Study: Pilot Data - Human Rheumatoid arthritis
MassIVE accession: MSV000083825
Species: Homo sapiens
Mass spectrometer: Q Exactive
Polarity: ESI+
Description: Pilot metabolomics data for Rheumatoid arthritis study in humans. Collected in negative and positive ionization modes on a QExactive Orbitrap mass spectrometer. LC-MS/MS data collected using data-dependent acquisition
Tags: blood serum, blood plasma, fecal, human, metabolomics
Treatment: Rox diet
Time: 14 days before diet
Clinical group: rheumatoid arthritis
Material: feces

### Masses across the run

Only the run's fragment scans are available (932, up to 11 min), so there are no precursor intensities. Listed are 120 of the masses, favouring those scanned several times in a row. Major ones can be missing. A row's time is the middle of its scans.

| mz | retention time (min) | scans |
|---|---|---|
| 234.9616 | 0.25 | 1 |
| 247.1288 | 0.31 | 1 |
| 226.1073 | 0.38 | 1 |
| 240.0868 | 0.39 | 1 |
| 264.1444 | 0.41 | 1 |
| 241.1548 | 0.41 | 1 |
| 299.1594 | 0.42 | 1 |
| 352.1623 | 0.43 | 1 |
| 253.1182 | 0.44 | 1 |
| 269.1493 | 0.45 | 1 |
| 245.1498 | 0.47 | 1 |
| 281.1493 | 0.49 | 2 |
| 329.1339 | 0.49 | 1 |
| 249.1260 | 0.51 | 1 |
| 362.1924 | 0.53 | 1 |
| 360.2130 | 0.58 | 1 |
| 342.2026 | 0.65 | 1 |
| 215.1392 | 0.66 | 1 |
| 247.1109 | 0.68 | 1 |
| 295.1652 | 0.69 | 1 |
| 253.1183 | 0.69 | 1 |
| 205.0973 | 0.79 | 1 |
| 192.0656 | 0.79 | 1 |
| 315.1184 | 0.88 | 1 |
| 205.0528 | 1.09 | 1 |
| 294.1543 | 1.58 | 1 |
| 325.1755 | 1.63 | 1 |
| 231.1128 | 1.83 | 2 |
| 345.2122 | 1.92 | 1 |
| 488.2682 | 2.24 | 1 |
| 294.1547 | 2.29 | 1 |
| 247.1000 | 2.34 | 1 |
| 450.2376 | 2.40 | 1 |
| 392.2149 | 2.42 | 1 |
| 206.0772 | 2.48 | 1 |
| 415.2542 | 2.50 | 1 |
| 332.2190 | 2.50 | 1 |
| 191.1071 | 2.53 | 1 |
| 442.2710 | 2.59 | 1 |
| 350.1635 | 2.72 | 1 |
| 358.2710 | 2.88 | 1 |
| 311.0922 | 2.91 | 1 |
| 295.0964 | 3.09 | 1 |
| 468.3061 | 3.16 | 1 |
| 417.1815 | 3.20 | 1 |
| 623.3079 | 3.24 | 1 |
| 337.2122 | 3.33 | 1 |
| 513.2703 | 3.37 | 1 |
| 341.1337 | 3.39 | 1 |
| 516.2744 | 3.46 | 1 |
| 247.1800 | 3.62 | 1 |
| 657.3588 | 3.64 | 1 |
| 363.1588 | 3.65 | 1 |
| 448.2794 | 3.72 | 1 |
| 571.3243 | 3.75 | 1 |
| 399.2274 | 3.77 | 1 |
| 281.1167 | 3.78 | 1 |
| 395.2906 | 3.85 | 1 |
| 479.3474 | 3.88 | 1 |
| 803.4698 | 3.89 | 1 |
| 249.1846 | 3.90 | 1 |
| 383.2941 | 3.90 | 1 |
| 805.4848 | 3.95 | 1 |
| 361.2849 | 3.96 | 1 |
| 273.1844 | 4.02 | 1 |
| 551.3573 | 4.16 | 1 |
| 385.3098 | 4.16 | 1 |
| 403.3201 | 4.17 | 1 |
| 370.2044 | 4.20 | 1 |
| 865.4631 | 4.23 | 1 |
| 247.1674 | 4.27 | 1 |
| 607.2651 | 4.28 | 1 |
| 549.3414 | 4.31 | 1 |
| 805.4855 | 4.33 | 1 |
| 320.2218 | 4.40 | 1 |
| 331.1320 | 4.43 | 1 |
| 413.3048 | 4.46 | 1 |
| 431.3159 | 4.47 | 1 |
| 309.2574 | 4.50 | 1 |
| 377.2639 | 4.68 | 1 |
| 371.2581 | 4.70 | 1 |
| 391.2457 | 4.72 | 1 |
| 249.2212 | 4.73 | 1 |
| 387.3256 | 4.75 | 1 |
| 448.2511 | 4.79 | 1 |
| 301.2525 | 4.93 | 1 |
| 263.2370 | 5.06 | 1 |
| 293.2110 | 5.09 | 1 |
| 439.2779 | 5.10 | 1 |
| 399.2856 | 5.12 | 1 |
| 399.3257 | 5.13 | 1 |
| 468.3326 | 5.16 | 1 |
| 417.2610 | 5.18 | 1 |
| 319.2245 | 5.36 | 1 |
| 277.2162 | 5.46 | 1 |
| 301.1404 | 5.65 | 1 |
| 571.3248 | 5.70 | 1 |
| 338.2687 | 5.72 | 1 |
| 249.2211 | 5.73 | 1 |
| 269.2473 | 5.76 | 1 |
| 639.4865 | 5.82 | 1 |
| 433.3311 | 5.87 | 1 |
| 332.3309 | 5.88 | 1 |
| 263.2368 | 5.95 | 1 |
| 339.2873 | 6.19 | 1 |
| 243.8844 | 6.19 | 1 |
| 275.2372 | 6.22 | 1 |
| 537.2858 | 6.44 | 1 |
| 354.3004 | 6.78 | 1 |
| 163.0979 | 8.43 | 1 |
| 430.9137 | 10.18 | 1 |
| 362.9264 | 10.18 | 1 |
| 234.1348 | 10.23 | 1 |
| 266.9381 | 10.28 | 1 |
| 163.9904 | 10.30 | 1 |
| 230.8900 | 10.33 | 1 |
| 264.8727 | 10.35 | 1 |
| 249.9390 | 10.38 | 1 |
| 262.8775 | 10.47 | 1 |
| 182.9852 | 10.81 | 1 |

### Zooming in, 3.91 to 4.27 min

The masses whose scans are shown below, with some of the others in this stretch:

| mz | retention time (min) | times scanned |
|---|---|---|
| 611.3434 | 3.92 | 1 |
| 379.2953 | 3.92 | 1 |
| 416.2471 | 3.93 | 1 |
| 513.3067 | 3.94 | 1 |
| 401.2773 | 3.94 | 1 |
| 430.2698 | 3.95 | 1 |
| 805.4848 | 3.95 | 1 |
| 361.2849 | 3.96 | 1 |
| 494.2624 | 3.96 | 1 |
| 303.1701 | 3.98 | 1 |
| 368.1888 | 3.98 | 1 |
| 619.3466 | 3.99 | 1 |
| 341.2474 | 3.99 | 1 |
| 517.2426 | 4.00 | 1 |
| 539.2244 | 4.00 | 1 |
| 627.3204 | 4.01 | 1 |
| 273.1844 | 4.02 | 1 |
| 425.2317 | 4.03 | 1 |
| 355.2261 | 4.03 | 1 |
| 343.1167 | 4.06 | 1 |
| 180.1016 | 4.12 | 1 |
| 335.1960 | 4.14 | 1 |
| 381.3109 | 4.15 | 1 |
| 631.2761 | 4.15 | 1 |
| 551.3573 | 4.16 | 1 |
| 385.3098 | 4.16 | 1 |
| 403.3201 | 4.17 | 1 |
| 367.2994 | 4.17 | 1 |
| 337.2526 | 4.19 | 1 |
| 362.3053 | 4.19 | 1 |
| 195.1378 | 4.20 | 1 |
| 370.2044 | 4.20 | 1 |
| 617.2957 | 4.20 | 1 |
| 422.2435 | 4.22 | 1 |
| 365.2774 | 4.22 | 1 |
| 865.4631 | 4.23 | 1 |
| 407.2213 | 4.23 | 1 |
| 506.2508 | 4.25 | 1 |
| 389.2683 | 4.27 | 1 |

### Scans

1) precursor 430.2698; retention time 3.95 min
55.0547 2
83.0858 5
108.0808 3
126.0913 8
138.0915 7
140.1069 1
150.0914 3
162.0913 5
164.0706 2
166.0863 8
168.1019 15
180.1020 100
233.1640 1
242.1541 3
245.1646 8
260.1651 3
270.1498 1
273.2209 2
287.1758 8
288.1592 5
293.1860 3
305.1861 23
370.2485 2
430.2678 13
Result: Composition C24H36N3O4+; not identified further. (p = 0.96).
Peak assignments: m/z 83.0858 C6H11+; m/z 126.0913 C7H12NO+; m/z 138.0915 C8H12NO+; m/z 162.0913 C10H12NO+; m/z 166.0863 C9H12NO2+; m/z 168.1019 C9H14NO2+; m/z 180.1020 C10H14NO2+; m/z 245.1646 C15H21N2O+; m/z 287.1758 C17H23N2O2+; m/z 288.1592 C17H22NO3+; m/z 305.1861 C17H25N2O3+; m/z 430.2678 C24H36N3O4+ (precursor)

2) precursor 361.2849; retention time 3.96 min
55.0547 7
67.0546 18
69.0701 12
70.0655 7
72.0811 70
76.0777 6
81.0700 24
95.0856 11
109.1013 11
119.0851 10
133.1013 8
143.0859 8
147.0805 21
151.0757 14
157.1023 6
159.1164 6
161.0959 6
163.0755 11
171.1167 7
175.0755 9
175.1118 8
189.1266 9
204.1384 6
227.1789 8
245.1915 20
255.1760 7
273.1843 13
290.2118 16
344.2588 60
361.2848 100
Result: Composition C22H37N2O2+; not identified further. (p = 0.99).
Peak assignments: m/z 55.0547 C4H7+; m/z 67.0546 C5H7+; m/z 69.0701 C5H9+; m/z 70.0655 C4H8N+; m/z 72.0811 C4H10N+; m/z 81.0700 C6H9+; m/z 95.0856 C7H11+; m/z 109.1013 C8H13+; m/z 119.0851 C9H11+; m/z 133.1013 C10H13+; m/z 143.0859 C11H11+; m/z 147.0805 C10H11O+; m/z 151.0757 C9H11O2+; m/z 159.1164 C12H15+; m/z 161.0959 C11H13O+; m/z 163.0755 C10H11O2+; m/z 171.1167 C13H15+; m/z 175.0755 C11H11O2+; m/z 175.1118 C12H15O+; m/z 189.1266 C13H17O+; m/z 204.1384 C13H18NO+; m/z 227.1789 C17H23+; m/z 273.1843 C18H25O2+ (loss of C4H12N2); m/z 290.2118 C18H28NO2+ (loss of C4H9N); m/z 344.2588 C22H34NO2+ (loss of NH3); m/z 361.2848 C22H37N2O2+ (precursor)

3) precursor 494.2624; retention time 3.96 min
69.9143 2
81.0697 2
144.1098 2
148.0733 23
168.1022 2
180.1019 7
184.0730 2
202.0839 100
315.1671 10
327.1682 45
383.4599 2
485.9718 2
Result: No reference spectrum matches. Formula candidates: C26H37N3NaO5+, score 0.12.

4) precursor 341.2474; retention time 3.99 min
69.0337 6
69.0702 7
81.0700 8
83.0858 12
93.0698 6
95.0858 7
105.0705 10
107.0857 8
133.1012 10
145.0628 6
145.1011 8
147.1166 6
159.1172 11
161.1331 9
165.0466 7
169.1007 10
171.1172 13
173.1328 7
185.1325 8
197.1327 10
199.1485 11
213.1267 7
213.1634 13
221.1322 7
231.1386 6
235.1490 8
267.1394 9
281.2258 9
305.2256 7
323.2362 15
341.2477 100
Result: Composition C23H33O2+; not identified further. (p = 0.99).
Peak assignments: m/z 69.0337 C4H5O+; m/z 69.0702 C5H9+; m/z 81.0700 C6H9+; m/z 83.0858 C6H11+; m/z 93.0698 C7H9+; m/z 95.0858 C7H11+; m/z 105.0705 C8H9+; m/z 107.0857 C8H11+; m/z 133.1012 C10H13+; m/z 145.1011 C11H13+; m/z 147.1166 C11H15+; m/z 159.1172 C12H15+; m/z 161.1331 C12H17+; m/z 169.1007 C13H13+; m/z 171.1172 C13H15+; m/z 173.1328 C13H17+; m/z 185.1325 C14H17+; m/z 197.1327 C15H17+; m/z 199.1485 C15H19+; m/z 213.1267 C15H17O+; m/z 213.1634 C16H21+; m/z 231.1386 C15H19O2+; m/z 281.2258 C21H29+ (loss of C2H4O2); m/z 305.2256 C23H29+ (loss of 2 H2O); m/z 323.2362 C23H31O+ (loss of H2O); m/z 341.2477 C23H33O2+ (precursor)

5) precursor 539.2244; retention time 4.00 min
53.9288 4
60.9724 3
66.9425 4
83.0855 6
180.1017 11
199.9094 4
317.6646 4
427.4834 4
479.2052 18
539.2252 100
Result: Best ion formula, uncertain: C28H36NaO9+.

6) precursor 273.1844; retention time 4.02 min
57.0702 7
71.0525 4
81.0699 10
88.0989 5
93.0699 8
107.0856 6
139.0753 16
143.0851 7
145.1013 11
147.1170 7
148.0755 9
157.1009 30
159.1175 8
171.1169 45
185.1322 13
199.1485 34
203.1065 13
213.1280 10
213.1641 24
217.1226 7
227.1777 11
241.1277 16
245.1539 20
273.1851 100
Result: Composition C18H25O2+; not identified further. (p = 0.98).
Peak assignments: m/z 57.0702 C4H9+; m/z 81.0699 C6H9+; m/z 93.0699 C7H9+; m/z 107.0856 C8H11+; m/z 139.0753 C8H11O2+; m/z 143.0851 C11H11+; m/z 145.1013 C11H13+; m/z 147.1170 C11H15+; m/z 157.1009 C12H13+; m/z 159.1175 C12H15+; m/z 171.1169 C13H15+; m/z 185.1322 C14H17+ (loss of C4H8O2); m/z 199.1485 C15H19+ (loss of C3H6O2); m/z 203.1065 C13H15O2+ (loss of C5H10); m/z 213.1280 C15H17O+ (loss of C3H8O); m/z 213.1641 C16H21+ (loss of C2H4O2); m/z 217.1226 C14H17O2+ (loss of C4H8); m/z 245.1539 C16H21O2+ (loss of C2H4); m/z 273.1851 C18H25O2+ (precursor)

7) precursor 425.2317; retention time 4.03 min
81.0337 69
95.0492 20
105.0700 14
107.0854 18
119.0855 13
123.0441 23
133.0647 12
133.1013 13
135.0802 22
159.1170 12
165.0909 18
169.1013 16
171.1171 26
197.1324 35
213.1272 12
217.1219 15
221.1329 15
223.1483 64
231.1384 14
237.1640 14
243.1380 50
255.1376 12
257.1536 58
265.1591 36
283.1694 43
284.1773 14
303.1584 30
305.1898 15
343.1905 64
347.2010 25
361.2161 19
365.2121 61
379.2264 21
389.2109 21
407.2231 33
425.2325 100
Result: Composition C26H33O5+; not identified further. (p = 0.94).
Peak assignments: m/z 81.0337 C5H5O+; m/z 95.0492 C6H7O+; m/z 105.0700 C8H9+; m/z 107.0854 C8H11+; m/z 119.0855 C9H11+; m/z 123.0441 C7H7O2+; m/z 133.0647 C9H9O+; m/z 133.1013 C10H13+; m/z 135.0802 C9H11O+; m/z 159.1170 C12H15+; m/z 165.0909 C10H13O2+; m/z 169.1013 C13H13+; m/z 171.1171 C13H15+; m/z 197.1324 C15H17+; m/z 213.1272 C15H17O+; m/z 217.1219 C14H17O2+; m/z 221.1329 C17H17+; m/z 223.1483 C17H19+; m/z 231.1384 C15H19O2+; m/z 237.1640 C18H21+; m/z 243.1380 C16H19O2+; m/z 255.1376 C17H19O2+; m/z 257.1536 C17H21O2+; m/z 265.1591 C19H21O+; m/z 283.1694 C19H23O2+; m/z 284.1773 C19H24O2+•; m/z 303.1584 C18H23O4+; m/z 305.1898 C22H25O+; m/z 343.1905 C21H27O4+ (loss of C5H6O); m/z 347.2010 C24H27O2+ (loss of C2H6O3); m/z 361.2161 C25H29O2+ (loss of CH2O2 + H2O); m/z 365.2121 C24H29O3+ (loss of C2H4O2); m/z 379.2264 C25H31O3+ (loss of CH2O2); m/z 389.2109 C26H29O3+ (loss of 2 H2O); m/z 407.2231 C26H31O4+ (loss of H2O); m/z 425.2325 C26H33O5+ (precursor)

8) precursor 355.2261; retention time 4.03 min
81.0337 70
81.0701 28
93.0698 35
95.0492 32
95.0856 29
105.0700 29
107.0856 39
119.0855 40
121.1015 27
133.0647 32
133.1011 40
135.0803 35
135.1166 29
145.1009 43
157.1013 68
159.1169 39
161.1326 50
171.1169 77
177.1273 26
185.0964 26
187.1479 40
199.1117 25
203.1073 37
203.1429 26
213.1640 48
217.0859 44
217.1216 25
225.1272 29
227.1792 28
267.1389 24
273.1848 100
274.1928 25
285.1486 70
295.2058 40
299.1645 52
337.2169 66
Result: Composition C23H31O3+; not identified further. (p = 0.98).
Peak assignments: m/z 81.0337 C5H5O+; m/z 81.0701 C6H9+; m/z 93.0698 C7H9+; m/z 95.0492 C6H7O+; m/z 95.0856 C7H11+; m/z 105.0700 C8H9+; m/z 107.0856 C8H11+; m/z 119.0855 C9H11+; m/z 121.1015 C9H13+; m/z 133.0647 C9H9O+; m/z 133.1011 C10H13+; m/z 135.0803 C9H11O+; m/z 135.1166 C10H15+; m/z 145.1009 C11H13+; m/z 157.1013 C12H13+; m/z 159.1169 C12H15+; m/z 161.1326 C12H17+; m/z 171.1169 C13H15+; m/z 177.1273 C12H17O+; m/z 185.0964 C13H13O+; m/z 187.1479 C14H19+; m/z 199.1117 C14H15O+; m/z 203.1073 C13H15O2+; m/z 203.1429 C14H19O+; m/z 213.1640 C16H21+; m/z 217.0859 C13H13O3+; m/z 217.1216 C14H17O2+; m/z 225.1272 C16H17O+; m/z 227.1792 C17H23+; m/z 267.1389 C18H19O2+ (loss of C5H12O); m/z 273.1848 C18H25O2+ (loss of C5H6O); m/z 274.1928 C18H26O2+•; m/z 285.1486 C18H21O3+ (loss of C5H10); m/z 295.2058 C21H27O+ (loss of C2H4O2); m/z 299.1645 C19H23O3+ (loss of C4H8); m/z 337.2169 C23H29O2+ (loss of H2O)

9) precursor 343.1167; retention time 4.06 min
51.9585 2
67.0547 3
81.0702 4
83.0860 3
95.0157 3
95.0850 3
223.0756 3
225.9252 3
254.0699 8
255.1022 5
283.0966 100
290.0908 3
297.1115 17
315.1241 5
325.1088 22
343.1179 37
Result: Composition C19H19O6+; not identified further. (p = 1.00).
Peak assignments: m/z 255.1022 C16H15O3+ (loss of C3H4O3); m/z 283.0966 C17H15O4+ (loss of C2H4O2); m/z 297.1115 C18H17O4+ (loss of CH2O2); m/z 315.1241 C18H19O5+ (loss of CO); m/z 343.1179 C19H19O6+ (precursor)

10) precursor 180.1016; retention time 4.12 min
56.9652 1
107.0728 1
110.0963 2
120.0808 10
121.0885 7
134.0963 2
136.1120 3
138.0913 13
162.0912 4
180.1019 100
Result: Composition C10H14NO2+; not identified further. (p = 0.99).
Peak assignments: m/z 110.0963 C7H12N+ (loss of C3H2O2); m/z 120.0808 C8H10N+ (loss of C2H4O2); m/z 121.0885 C8H11N+•; m/z 134.0963 C9H12N+ (loss of CH2O2); m/z 136.1120 C9H14N+ (loss of CO2); m/z 138.0913 C8H12NO+ (loss of C2H2O); m/z 162.0912 C10H12NO+ (loss of H2O); m/z 180.1019 C10H14NO2+ (precursor)

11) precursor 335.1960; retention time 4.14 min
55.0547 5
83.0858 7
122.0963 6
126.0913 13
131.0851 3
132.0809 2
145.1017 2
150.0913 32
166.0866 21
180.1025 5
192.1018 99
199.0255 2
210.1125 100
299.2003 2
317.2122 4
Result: Best ion formula, uncertain: C18H27N2O4+. (p = 0.50).
Peak assignments: m/z 55.0547 C4H7+; m/z 83.0858 C6H11+; m/z 122.0963 C8H12N+; m/z 126.0913 C7H12NO+; m/z 150.0913 C9H12NO+; m/z 166.0866 C9H12NO2+; m/z 180.1025 C10H14NO2+; m/z 192.1018 C11H14NO2+; m/z 210.1125 C11H16NO3+

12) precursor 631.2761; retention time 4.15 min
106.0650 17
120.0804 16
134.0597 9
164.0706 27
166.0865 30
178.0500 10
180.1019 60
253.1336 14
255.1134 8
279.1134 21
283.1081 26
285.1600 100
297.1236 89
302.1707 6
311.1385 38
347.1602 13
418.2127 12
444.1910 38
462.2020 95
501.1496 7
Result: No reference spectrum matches. Formula: undetermined. Fragments with one fitting formula: 120.0804 C8H10N+, 106.0650 C7H8N+. Possible markers: 120.0804 (phenylalanine immonium).

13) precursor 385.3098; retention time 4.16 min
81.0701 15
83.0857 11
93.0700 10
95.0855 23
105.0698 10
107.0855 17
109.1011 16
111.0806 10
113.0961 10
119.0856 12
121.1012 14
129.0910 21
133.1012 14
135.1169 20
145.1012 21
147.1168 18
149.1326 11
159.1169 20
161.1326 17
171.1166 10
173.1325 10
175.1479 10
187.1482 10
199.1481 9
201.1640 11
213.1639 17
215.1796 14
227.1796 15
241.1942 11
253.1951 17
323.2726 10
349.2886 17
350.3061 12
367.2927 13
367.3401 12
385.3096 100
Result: Composition C26H41O2+; not identified further. (p = 1.00).
Peak assignments: m/z 81.0701 C6H9+; m/z 83.0857 C6H11+; m/z 93.0700 C7H9+; m/z 95.0855 C7H11+; m/z 105.0698 C8H9+; m/z 107.0855 C8H11+; m/z 109.1011 C8H13+; m/z 111.0806 C7H11O+; m/z 113.0961 C7H13O+; m/z 119.0856 C9H11+; m/z 121.1012 C9H13+; m/z 129.0910 C7H13O2+; m/z 133.1012 C10H13+; m/z 135.1169 C10H15+; m/z 145.1012 C11H13+; m/z 147.1168 C11H15+; m/z 149.1326 C11H17+; m/z 159.1169 C12H15+; m/z 161.1326 C12H17+; m/z 171.1166 C13H15+; m/z 173.1325 C13H17+; m/z 175.1479 C13H19+; m/z 187.1482 C14H19+; m/z 199.1481 C15H19+; m/z 201.1640 C15H21+; m/z 213.1639 C16H21+; m/z 215.1796 C16H23+; m/z 227.1796 C17H23+; m/z 241.1942 C18H25+; m/z 253.1951 C19H25+; m/z 323.2726 C24H35+ (loss of C2H6O2); m/z 349.2886 C26H37+ (loss of 2 H2O); m/z 385.3096 C26H41O2+ (precursor)

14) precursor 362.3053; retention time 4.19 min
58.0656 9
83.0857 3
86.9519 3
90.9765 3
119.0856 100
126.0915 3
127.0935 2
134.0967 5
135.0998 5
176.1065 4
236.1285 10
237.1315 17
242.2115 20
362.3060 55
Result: Composition C23H40NO2+; not identified further. (p = 0.98).
Peak assignments: m/z 58.0656 C3H8N+; m/z 119.0856 C9H11+; m/z 134.0967 C9H12N+; m/z 176.1065 C11H14NO+; m/z 242.2115 C14H28NO2+; m/z 362.3060 C23H40NO2+ (precursor)

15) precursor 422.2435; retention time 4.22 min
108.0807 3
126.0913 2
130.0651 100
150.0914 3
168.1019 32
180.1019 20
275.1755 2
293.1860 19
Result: Likely formula C25H31N3O3 ([M+H]+, ion C25H32N3O3+). (p = 0.90).
Peak assignments: m/z 130.0651 C9H8N+; m/z 168.1019 C9H14NO2+; m/z 180.1019 C10H14NO2+; m/z 293.1860 C16H25N2O3+

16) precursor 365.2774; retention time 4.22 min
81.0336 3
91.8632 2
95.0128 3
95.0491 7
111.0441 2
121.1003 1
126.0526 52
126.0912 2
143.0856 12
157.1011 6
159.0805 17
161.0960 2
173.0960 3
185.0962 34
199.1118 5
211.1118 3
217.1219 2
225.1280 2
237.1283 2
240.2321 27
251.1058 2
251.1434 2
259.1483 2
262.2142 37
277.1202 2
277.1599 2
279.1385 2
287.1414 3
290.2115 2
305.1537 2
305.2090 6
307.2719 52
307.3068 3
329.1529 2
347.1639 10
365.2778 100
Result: Likely Lauramidopropyl betaine, CCCCCCCCCCCC(=O)NCCC[N+](C)(C)CC(=O)[O-] or a close isomer (C19H38N2O3, [M+Na]+). (p = 0.86).
Peak assignments: m/z 81.0336 C5H5O+; m/z 95.0128 C5H3O2+; m/z 95.0491 C6H7O+; m/z 126.0526 C4H9NNaO2+; m/z 143.0856 C11H11+; m/z 157.1011 C12H13+; m/z 159.0805 C11H11O+; m/z 173.0960 C12H13O+; m/z 240.2321 C15H30NO+; m/z 262.2142 C15H29NNaO+; m/z 305.2090 C17H30NaO3+ (loss of C2H8N2); m/z 307.2719 C17H36N2NaO+ (loss of C2H2O2); m/z 365.2778 C19H38N2NaO3+ (precursor)

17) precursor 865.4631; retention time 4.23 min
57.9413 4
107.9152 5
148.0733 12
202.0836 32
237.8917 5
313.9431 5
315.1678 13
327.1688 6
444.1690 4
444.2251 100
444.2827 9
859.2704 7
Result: Elutes with scan 15, and the two masses fit one molecule, C25H31N3O3, as [M+H]+ there and [2M+Na]+ here. The ion is then C50H62N6NaO6+.
Peak assignments: m/z 148.0733 C7H11NNaO+; m/z 202.0836 C10H13NNaO2+; m/z 315.1678 C16H24N2NaO3+; m/z 327.1688 C17H24N2NaO3+; m/z 444.1690 C27H23N3NaO2+

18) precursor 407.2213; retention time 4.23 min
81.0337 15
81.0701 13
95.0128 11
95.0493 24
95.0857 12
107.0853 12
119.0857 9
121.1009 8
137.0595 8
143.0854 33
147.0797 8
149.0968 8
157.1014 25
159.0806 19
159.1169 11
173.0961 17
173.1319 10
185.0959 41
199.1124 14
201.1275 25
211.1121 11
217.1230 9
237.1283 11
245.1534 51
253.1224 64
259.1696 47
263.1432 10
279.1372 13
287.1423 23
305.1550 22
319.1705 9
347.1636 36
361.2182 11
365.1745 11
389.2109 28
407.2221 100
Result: Composition C26H31O4+; not identified further. (p = 0.99).
Peak assignments: m/z 81.0337 C5H5O+; m/z 81.0701 C6H9+; m/z 95.0128 C5H3O2+; m/z 95.0493 C6H7O+; m/z 95.0857 C7H11+; m/z 107.0853 C8H11+; m/z 119.0857 C9H11+; m/z 121.1009 C9H13+; m/z 137.0595 C8H9O2+; m/z 143.0854 C11H11+; m/z 147.0797 C10H11O+; m/z 149.0968 C10H13O+; m/z 157.1014 C12H13+; m/z 159.0806 C11H11O+; m/z 159.1169 C12H15+; m/z 173.0961 C12H13O+; m/z 173.1319 C13H17+; m/z 185.0959 C13H13O+; m/z 199.1124 C14H15O+; m/z 201.1275 C14H17O+; m/z 211.1121 C15H15O+; m/z 217.1230 C14H17O2+; m/z 237.1283 C17H17O+; m/z 245.1534 C16H21O2+; m/z 253.1224 C17H17O2+; m/z 259.1696 C17H23O2+; m/z 263.1432 C19H19O+; m/z 279.1372 C19H19O2+; m/z 287.1423 C21H19O+; m/z 305.1550 C21H21O2+; m/z 319.1705 C22H23O2+ (loss of C4H8O2); m/z 347.1636 C23H23O3+ (loss of C3H8O); m/z 365.1745 C23H25O4+ (loss of C3H6); m/z 389.2109 C26H29O3+ (loss of H2O); m/z 407.2221 C26H31O4+ (precursor)
Possible structures for C26H30O4 [M+H]+ (probability): 21% CC1(C)C(=O)C=CC2(C)C3=CCC4(C)C(c5ccoc5)CC5OC54C3(C)C(=O)CC12; 17% CC1(C)C(=O)C=CC2(C)C1=C(O)C(=O)C1(C)C3=CCC(c4ccoc4)C3(C)CCC21; 4% CC12C=CC(=O)C3(C)C4=CCC5(C)C(=CCC5c5ccoc5)C4(C)C(O)C(OC1)C23; 58% not listed

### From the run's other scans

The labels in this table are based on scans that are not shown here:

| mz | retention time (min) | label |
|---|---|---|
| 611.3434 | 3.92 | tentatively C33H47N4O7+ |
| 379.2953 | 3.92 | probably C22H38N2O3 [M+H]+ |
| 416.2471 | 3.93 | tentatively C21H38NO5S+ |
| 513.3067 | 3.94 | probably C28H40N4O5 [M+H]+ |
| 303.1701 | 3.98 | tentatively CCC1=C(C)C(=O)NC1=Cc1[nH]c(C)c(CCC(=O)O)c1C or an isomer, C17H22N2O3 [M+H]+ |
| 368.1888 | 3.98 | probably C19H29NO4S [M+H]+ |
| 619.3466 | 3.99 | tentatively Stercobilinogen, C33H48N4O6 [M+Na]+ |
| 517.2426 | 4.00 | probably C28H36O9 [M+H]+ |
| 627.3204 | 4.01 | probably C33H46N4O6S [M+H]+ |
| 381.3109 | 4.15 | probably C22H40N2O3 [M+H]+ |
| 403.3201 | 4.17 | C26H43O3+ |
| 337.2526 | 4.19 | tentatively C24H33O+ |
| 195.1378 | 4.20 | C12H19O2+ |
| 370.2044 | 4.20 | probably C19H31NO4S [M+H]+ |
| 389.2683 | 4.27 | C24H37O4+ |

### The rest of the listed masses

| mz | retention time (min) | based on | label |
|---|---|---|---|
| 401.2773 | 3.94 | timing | probably [M+Na]+ of the molecule that gives 379.2953 (C22H38N2O3) |
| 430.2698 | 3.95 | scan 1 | C24H36N3O4+ |
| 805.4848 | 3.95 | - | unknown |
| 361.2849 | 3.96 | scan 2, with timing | probably [M+H-H2O]+ of the molecule that gives 379.2953 (C22H38N2O3) |
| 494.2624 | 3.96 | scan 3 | unknown |
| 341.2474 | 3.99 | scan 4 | C23H33O2+ |
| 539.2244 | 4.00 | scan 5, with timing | probably [M+Na]+ of the molecule that gives 517.2426 (C28H36O9) |
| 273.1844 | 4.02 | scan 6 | C18H25O2+ |
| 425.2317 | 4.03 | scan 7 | C26H33O5+ |
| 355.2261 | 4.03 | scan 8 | C23H31O3+ |
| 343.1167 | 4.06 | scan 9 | C19H19O6+ |
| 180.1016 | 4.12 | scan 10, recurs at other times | C10H14NO2+ (perhaps background, or a peak's tail) |
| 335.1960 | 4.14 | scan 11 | tentatively C18H27N2O4+ |
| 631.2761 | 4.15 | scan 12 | unknown |
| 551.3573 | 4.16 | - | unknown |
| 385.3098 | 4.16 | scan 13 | C26H41O2+ |
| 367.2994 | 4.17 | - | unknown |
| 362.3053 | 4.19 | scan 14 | C23H40NO2+ |
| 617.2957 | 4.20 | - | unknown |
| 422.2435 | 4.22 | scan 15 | probably C25H31N3O3 [M+H]+ |
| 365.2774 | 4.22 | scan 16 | likely Lauramidopropyl betaine or an isomer, C19H38N2O3 [M+Na]+, usually a lab contaminant |
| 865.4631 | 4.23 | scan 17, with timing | probably [2M+Na]+ of the molecule that gives 422.2435 (C25H31N3O3) |
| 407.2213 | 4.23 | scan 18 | C26H31O4+ |
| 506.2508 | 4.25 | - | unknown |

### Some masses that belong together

- At 3.92 min, 3 masses probably come from one molecule, C22H38N2O3: 379.2953 [M+H]+, 401.2773 [M+Na]+ and 361.2849 [M+H-H2O]+.
- At 4.00 min, 2 masses probably come from one molecule, C28H36O9: 517.2426 [M+H]+ and 539.2244 [M+Na]+.
- At 4.22 min, 2 masses probably come from one molecule, C25H31N3O3: 422.2435 [M+H]+ and 865.4631 [2M+Na]+.